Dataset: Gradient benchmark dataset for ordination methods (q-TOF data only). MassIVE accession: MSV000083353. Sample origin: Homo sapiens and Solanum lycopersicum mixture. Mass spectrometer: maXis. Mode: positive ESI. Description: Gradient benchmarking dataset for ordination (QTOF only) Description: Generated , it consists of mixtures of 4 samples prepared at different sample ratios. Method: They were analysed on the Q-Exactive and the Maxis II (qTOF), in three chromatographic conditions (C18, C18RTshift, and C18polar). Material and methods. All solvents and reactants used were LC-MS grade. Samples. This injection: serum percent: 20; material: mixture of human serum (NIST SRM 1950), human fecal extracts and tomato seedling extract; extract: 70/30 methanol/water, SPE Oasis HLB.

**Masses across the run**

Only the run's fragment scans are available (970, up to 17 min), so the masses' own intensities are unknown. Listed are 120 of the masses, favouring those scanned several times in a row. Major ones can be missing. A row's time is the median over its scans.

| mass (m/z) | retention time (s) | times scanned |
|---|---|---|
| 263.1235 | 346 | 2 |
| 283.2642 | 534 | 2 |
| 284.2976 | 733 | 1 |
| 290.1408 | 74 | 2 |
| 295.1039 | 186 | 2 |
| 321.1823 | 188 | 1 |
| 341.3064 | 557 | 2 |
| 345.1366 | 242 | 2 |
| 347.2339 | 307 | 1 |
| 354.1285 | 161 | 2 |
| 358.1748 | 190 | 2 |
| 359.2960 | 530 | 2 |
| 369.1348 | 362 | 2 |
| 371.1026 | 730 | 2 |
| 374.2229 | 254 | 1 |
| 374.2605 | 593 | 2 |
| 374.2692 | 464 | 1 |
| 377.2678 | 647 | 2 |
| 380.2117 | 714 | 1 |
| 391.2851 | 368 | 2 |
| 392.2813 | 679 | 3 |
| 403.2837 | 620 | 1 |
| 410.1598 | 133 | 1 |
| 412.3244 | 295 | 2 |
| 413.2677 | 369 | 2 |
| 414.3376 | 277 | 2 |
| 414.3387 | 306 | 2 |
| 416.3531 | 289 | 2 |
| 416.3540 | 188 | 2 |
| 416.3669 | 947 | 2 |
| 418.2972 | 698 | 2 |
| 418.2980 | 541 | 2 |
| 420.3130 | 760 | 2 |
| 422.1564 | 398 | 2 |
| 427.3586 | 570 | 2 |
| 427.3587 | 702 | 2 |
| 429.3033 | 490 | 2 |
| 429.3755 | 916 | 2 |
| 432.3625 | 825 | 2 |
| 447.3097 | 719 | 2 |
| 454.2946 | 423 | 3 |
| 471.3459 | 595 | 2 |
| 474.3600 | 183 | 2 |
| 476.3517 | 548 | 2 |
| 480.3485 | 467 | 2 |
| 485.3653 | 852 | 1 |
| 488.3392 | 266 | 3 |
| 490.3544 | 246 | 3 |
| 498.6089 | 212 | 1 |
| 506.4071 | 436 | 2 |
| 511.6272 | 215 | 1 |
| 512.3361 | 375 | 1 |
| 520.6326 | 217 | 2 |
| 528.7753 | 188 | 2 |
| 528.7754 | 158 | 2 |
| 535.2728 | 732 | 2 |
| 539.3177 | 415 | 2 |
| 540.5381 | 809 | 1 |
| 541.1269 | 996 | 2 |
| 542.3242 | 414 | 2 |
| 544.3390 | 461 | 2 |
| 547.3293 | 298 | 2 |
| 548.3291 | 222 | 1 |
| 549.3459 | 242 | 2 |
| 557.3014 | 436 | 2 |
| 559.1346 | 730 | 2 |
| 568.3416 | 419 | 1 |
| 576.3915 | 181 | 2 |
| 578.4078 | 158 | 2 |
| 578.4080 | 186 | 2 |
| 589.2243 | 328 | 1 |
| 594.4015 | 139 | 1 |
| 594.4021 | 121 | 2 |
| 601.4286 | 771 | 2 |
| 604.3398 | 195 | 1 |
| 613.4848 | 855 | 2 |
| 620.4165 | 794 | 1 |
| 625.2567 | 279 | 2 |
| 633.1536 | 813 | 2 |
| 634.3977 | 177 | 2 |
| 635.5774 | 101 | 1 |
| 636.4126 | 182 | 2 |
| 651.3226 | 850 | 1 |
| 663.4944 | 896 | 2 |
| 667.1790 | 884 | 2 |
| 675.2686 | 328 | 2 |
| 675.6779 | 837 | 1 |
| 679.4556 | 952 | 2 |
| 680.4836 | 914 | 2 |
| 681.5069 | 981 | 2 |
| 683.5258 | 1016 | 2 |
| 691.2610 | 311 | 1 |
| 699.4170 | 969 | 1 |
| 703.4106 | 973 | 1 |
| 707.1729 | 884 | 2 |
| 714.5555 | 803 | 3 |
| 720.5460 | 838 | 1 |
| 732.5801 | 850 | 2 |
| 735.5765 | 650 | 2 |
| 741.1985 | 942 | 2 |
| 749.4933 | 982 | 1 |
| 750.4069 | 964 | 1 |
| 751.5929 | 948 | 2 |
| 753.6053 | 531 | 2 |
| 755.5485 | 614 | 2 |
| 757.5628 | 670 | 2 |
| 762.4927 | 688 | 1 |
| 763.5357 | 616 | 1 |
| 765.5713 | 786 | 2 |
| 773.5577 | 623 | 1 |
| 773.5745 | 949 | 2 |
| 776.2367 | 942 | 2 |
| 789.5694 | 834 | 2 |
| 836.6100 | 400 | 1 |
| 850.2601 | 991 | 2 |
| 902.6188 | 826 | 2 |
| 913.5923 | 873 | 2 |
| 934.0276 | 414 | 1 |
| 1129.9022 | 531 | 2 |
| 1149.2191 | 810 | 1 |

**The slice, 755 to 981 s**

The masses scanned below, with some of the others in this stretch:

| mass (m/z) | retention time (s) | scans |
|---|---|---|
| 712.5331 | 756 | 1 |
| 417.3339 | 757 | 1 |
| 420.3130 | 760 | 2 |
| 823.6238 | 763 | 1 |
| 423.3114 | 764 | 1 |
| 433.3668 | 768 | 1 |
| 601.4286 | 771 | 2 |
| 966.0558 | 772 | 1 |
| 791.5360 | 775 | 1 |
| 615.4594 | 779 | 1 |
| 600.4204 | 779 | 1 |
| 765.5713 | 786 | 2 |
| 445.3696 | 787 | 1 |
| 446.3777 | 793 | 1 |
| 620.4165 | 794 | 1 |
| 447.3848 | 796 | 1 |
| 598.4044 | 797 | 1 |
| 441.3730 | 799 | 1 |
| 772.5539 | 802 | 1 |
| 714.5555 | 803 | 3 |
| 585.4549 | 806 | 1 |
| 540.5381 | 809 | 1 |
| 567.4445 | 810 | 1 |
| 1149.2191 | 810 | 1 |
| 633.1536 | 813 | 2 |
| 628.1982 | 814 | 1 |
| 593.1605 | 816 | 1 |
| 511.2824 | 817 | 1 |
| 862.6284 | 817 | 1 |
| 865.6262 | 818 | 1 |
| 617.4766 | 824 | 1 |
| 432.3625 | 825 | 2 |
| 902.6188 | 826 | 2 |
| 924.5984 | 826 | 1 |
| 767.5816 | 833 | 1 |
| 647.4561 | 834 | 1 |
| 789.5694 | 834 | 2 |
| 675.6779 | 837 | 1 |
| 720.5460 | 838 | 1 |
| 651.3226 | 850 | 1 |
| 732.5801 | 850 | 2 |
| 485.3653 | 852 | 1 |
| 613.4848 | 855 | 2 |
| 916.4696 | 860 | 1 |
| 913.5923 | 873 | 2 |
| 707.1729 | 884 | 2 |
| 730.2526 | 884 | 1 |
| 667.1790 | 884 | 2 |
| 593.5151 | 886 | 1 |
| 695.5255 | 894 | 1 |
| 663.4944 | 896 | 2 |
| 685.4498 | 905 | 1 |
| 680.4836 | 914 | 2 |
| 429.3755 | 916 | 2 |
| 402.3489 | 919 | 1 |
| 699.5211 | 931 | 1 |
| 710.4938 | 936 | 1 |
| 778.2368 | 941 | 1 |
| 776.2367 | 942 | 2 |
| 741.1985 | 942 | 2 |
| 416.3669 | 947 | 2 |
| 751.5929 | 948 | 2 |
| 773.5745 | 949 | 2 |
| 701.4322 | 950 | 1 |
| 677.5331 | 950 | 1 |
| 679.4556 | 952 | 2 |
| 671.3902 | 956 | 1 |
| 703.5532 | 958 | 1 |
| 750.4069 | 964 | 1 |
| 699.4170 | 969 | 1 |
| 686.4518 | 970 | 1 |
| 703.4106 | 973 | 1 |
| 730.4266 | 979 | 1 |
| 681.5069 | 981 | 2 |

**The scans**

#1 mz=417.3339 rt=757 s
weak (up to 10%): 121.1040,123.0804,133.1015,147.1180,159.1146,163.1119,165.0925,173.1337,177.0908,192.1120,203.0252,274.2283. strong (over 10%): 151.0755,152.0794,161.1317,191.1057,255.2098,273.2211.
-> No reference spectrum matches. Tentative formulas, best first: C22H45N2O5+ 0.30.

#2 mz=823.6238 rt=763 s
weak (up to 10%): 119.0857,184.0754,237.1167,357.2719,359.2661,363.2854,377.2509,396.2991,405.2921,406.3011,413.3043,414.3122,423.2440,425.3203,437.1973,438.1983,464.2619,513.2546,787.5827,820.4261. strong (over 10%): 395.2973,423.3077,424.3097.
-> Tentative composition C46H88NaO10+.

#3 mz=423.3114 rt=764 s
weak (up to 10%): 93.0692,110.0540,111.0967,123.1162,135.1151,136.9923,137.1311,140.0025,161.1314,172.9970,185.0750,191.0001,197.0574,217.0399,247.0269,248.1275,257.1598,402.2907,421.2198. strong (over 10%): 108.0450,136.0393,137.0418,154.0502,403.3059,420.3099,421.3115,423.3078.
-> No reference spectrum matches. Formula: undetermined. Small ions: 154.0502 C7H8NO3+, 123.1162 C9H15+, 108.0450 C6H6NO+, 93.0692 C7H9+.

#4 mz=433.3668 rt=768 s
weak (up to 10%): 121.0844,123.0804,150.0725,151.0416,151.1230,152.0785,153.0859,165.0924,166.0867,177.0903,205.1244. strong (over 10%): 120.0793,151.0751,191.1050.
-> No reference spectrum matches. Tentative formulas, best first: C28H49O3+ 0.17.

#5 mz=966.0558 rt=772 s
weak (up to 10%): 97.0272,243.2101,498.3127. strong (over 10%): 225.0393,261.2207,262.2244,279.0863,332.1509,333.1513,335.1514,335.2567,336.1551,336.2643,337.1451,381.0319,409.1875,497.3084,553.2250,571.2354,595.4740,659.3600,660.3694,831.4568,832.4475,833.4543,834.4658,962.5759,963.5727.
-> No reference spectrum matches. Formula: undetermined.

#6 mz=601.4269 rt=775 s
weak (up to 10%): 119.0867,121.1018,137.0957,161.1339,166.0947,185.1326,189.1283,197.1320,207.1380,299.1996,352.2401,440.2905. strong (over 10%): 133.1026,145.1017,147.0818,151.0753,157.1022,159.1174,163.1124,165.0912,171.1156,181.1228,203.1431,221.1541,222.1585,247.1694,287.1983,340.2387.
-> Tentative composition C40H57O4+.

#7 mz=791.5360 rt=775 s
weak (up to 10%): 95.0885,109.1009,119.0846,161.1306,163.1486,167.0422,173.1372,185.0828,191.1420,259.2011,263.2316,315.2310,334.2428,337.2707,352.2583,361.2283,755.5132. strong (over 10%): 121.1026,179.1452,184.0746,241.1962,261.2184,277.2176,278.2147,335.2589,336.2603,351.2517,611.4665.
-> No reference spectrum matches. Formula: undetermined. Small ions: 163.1486 C12H19+, 109.1009 C8H13+.

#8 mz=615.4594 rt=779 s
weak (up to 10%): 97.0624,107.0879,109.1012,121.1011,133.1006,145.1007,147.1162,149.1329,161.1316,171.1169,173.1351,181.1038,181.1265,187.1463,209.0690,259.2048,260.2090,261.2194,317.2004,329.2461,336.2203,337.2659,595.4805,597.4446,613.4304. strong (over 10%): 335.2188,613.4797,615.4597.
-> Tentative composition C36H64NaO6+. This scan alone may not settle the call.

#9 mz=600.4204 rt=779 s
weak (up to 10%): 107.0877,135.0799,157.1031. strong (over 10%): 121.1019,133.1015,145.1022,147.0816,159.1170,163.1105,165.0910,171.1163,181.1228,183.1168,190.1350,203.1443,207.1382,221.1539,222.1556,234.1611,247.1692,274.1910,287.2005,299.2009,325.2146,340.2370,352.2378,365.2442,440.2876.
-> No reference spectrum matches. Formula: undetermined. Small ions: 171.1163 C13H15+, 159.1170 C12H15+, 145.1022 C11H13+, 133.1015 C10H13+, 121.1019 C9H13+.

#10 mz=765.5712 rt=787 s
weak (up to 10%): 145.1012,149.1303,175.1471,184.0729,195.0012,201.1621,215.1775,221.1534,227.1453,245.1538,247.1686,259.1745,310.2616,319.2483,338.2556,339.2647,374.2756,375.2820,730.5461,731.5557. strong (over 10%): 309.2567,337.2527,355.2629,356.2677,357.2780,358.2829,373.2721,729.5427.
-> Tentative composition C48H77O7+.
Candidates for C48H76O7 [M+H]+, with the chance of each:
- CC(CCC(=O)OC1CCC2(C)C(CCC3C2CC(O)C2(C)C(C(C)CCC(=O)O)CCC32)C1)C1CCC2C3CCC4CC(O)CCC4(C)C3CC(=O)C12C, p=0.16
- not listed, p=0.84

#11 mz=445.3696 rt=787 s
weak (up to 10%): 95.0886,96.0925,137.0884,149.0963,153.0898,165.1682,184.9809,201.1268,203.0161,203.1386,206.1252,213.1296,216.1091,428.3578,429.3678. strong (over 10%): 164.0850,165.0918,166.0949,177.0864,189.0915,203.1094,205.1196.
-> The ion is C29H49O3+. Likely class: Prenol lipids. This scan alone may not settle the call.

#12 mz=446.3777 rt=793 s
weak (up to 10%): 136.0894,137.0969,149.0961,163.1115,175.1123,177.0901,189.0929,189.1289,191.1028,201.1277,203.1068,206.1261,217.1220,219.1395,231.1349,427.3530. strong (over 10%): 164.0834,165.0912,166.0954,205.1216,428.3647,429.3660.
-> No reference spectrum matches. Tentative formulas, best first: C25H53NO3P+ 0.16; C27H48N3O2+ 0.11. Mass differences fit H2O to 428.3647.

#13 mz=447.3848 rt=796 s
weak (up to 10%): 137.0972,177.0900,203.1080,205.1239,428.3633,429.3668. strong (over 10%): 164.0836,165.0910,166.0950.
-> Tentative composition C29H51O3+. This ion alone may not settle the call.

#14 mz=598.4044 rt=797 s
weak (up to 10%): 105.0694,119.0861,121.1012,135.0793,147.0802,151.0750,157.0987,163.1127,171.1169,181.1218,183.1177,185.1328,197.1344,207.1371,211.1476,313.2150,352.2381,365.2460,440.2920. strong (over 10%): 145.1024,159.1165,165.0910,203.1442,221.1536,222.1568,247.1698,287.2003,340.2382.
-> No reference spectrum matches. Formula: undetermined. Small ions: 171.1169 C13H15+, 163.1127 C11H15O+, 159.1165 C12H15+, 121.1012 C9H13+, 119.0861 C9H11+.

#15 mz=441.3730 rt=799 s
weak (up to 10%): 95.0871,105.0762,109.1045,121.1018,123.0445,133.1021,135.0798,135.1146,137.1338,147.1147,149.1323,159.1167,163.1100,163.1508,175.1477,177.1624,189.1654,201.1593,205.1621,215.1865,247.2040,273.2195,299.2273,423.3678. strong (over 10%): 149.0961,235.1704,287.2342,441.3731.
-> The ion is C30H49O2+. This scan alone may not settle the call.

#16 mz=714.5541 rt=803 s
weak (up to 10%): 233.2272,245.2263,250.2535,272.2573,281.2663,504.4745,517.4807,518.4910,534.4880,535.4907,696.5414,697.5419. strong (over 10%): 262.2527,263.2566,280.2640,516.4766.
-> Likely formula C40H75NO9 ([M+H]+, ion C40H76NO9+).

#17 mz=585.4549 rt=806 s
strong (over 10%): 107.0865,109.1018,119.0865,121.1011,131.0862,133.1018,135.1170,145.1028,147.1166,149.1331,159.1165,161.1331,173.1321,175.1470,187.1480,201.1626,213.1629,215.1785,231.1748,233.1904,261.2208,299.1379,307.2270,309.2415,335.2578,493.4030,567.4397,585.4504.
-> Tentative composition C37H61O5+.

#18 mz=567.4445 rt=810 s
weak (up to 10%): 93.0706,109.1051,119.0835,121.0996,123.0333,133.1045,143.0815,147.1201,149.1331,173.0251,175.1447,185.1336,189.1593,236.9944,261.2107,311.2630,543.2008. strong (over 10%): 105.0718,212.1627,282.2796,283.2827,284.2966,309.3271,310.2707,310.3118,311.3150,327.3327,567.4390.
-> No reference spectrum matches. Formula: undetermined. Small ions: 149.1331 C11H17+, 143.0815 C6H11N2O2+, 93.0706 C7H9+.

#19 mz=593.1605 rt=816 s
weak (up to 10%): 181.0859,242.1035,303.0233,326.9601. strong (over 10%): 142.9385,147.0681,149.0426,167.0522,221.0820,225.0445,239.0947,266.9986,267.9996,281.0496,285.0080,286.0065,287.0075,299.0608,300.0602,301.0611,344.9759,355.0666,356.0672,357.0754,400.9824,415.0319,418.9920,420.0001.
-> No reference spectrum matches. Formula: undetermined.

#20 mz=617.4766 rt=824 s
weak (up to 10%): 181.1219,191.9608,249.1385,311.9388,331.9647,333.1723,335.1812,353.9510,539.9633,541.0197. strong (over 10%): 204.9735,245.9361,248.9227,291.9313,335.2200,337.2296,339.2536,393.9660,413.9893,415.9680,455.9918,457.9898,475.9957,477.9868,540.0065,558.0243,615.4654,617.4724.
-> Tentative composition C36H66NaO6+. This scan alone may not settle the call. Much of the strong signal is not assigned to this ion.

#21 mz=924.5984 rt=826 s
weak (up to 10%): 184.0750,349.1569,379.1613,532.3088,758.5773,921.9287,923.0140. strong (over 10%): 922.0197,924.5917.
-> Likely formula C50H86NO12P ([M+H]+, ion C50H87NO12P+).

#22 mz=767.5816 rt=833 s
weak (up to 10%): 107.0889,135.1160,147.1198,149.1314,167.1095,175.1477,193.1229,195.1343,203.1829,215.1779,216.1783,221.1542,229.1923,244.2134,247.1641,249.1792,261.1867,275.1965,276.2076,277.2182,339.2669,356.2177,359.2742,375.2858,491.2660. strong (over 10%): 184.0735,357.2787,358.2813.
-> Likely formula C48H78O7 ([M+H]+, ion C48H79O7+). This scan alone may not settle the call.
Candidates for C48H78O7 [M+H]+, with the chance of each:
- CC(CCC(=O)OC1CCC2(C)C(C1)CC(O)C1C2CCC2(C)C(C(C)CCC(=O)O)CCC12)C1CCC2C3C(O)CC4CC(O)CCC4(C)C3CCC12C, p=0.10
- CC(CCC(=O)OC1CCC2(C)C(CCC3C2CC(O)C2(C)C(C(C)CCC(=O)O)CCC32)C1)C1CCC2C3CCC4CC(O)CCC4(C)C3CC(O)C12C, p=0.07
- CC(CCC(=O)O)C1CCC2C3C(O)CC4CC(OC(=O)CCC(C)C5CCC6C7CCC8CC(O)CCC8(C)C7CC(O)C56C)CCC4(C)C3CCC12C, p=0.03
- CC(CCC(=O)OC1CCC2(C)C(C1)CC(O)C1C2CCC2(C)C(C(C)CCC(=O)O)CCC12)C1CCC2C3CC(O)C4CC(O)CCC4(C)C3CCC12C, p=0.03
- CC(CCC(=O)OC1CC2CC(O)CCC2(C)C2CCC3(C)C(C(C)CCC(=O)O)CCC3C12)C1CCC2C3C(O)CC4CC(O)CCC4(C)C3CCC12C, p=0.03
- not listed, p=0.74

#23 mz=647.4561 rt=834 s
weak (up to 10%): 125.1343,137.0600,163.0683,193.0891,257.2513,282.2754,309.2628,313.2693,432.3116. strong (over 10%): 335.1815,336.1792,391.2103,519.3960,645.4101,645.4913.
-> Tentative composition C36H64NaO8+. This scan alone may not settle the call.

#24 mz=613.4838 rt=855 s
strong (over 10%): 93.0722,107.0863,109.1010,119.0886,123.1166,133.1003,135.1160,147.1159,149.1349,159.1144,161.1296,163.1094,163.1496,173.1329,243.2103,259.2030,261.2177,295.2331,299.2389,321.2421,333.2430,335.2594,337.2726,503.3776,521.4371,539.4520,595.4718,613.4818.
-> The ion is C39H65O5+. This scan alone may not settle the call.

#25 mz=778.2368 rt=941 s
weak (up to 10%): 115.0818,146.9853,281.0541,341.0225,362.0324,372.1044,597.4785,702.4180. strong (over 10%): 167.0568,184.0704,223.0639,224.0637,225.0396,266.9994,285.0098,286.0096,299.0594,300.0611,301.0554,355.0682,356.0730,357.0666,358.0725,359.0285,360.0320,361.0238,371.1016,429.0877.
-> Reads as siloxane background ion.

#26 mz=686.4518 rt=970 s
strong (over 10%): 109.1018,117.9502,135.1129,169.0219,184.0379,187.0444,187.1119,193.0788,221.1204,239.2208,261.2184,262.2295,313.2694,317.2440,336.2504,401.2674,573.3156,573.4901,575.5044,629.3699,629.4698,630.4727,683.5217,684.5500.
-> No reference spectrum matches. Formula: undetermined. Small ions: 135.1129 C5H15N2O2+, 109.1018 C8H13+.

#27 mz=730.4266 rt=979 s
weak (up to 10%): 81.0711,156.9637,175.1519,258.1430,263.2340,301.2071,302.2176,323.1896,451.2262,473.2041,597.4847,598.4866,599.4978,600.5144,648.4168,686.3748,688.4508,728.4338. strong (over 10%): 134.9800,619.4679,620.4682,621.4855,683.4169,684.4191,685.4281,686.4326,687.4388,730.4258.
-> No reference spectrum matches. Formula: undetermined. Mass differences fit CO2 to 686.4326, CH2O2 to 684.4191.

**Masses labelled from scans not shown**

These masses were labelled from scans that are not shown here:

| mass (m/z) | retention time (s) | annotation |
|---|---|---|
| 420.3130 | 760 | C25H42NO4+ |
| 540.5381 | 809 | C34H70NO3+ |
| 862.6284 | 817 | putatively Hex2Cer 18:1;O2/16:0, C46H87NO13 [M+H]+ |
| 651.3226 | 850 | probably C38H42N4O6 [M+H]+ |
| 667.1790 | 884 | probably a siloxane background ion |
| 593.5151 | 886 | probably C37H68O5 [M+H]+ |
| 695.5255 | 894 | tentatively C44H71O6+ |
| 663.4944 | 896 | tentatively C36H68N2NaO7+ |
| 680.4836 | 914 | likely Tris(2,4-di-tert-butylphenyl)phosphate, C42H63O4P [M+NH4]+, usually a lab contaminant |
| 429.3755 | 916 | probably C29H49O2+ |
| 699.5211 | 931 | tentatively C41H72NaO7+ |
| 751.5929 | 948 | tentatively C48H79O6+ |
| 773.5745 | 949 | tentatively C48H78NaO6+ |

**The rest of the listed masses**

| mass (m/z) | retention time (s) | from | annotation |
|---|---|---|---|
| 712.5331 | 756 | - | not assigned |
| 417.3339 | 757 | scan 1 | not assigned |
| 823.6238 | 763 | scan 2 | tentatively C46H88NaO10+ |
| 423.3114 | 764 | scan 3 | not assigned |
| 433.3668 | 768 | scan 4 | not assigned |
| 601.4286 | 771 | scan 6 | tentatively C40H57O4+ |
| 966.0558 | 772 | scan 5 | not assigned |
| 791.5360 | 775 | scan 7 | not assigned |
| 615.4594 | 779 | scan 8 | tentatively C36H64NaO6+ |
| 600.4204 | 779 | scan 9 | not assigned |
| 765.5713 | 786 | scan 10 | tentatively C48H77O7+ |
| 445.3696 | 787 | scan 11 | probably C29H49O3+ |
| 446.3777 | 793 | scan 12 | not assigned |
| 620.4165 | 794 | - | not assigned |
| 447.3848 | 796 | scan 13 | tentatively C29H51O3+ |
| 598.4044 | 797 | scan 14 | not assigned |
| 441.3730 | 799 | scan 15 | probably C30H49O2+ |
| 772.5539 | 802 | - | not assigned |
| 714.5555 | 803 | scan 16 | probably C40H75NO9 [M+H]+ |
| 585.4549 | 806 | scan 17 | tentatively C37H61O5+ |
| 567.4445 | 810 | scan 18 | not assigned |
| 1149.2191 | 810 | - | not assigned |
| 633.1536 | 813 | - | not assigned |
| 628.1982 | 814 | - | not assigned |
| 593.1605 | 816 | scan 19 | not assigned |
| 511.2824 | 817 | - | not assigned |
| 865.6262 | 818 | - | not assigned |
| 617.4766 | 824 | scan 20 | tentatively C36H66NaO6+ (the spectrum may be mixed) |
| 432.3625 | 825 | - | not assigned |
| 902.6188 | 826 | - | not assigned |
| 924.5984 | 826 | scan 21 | probably C50H86NO12P [M+H]+ |
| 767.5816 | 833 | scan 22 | probably C48H78O7 [M+H]+ |
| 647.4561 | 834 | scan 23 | tentatively C36H64NaO8+ |
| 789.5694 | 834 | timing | probably [M+Na]+ of the molecule that gives 767.5816 (C48H78O7) |
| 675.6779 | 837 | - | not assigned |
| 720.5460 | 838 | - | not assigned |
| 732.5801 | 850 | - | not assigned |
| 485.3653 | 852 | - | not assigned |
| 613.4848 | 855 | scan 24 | probably C39H65O5+ |
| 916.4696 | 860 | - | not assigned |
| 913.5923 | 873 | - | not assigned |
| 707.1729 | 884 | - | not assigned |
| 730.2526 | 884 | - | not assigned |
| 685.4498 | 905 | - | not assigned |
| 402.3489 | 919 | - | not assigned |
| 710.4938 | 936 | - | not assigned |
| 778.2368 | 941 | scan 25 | probably a siloxane background ion |
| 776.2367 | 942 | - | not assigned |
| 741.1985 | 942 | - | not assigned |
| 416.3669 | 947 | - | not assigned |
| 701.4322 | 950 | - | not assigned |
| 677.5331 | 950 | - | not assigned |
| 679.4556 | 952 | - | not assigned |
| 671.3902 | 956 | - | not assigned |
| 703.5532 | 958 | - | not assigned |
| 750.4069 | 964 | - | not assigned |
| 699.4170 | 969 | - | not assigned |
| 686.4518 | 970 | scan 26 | not assigned |
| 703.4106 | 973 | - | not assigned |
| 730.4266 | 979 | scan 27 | not assigned |
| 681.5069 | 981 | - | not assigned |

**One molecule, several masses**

- At 833 s, 2 masses probably come from one molecule, C48H78O7: 767.5816 [M+H]+ and 789.5694 [M+Na]+.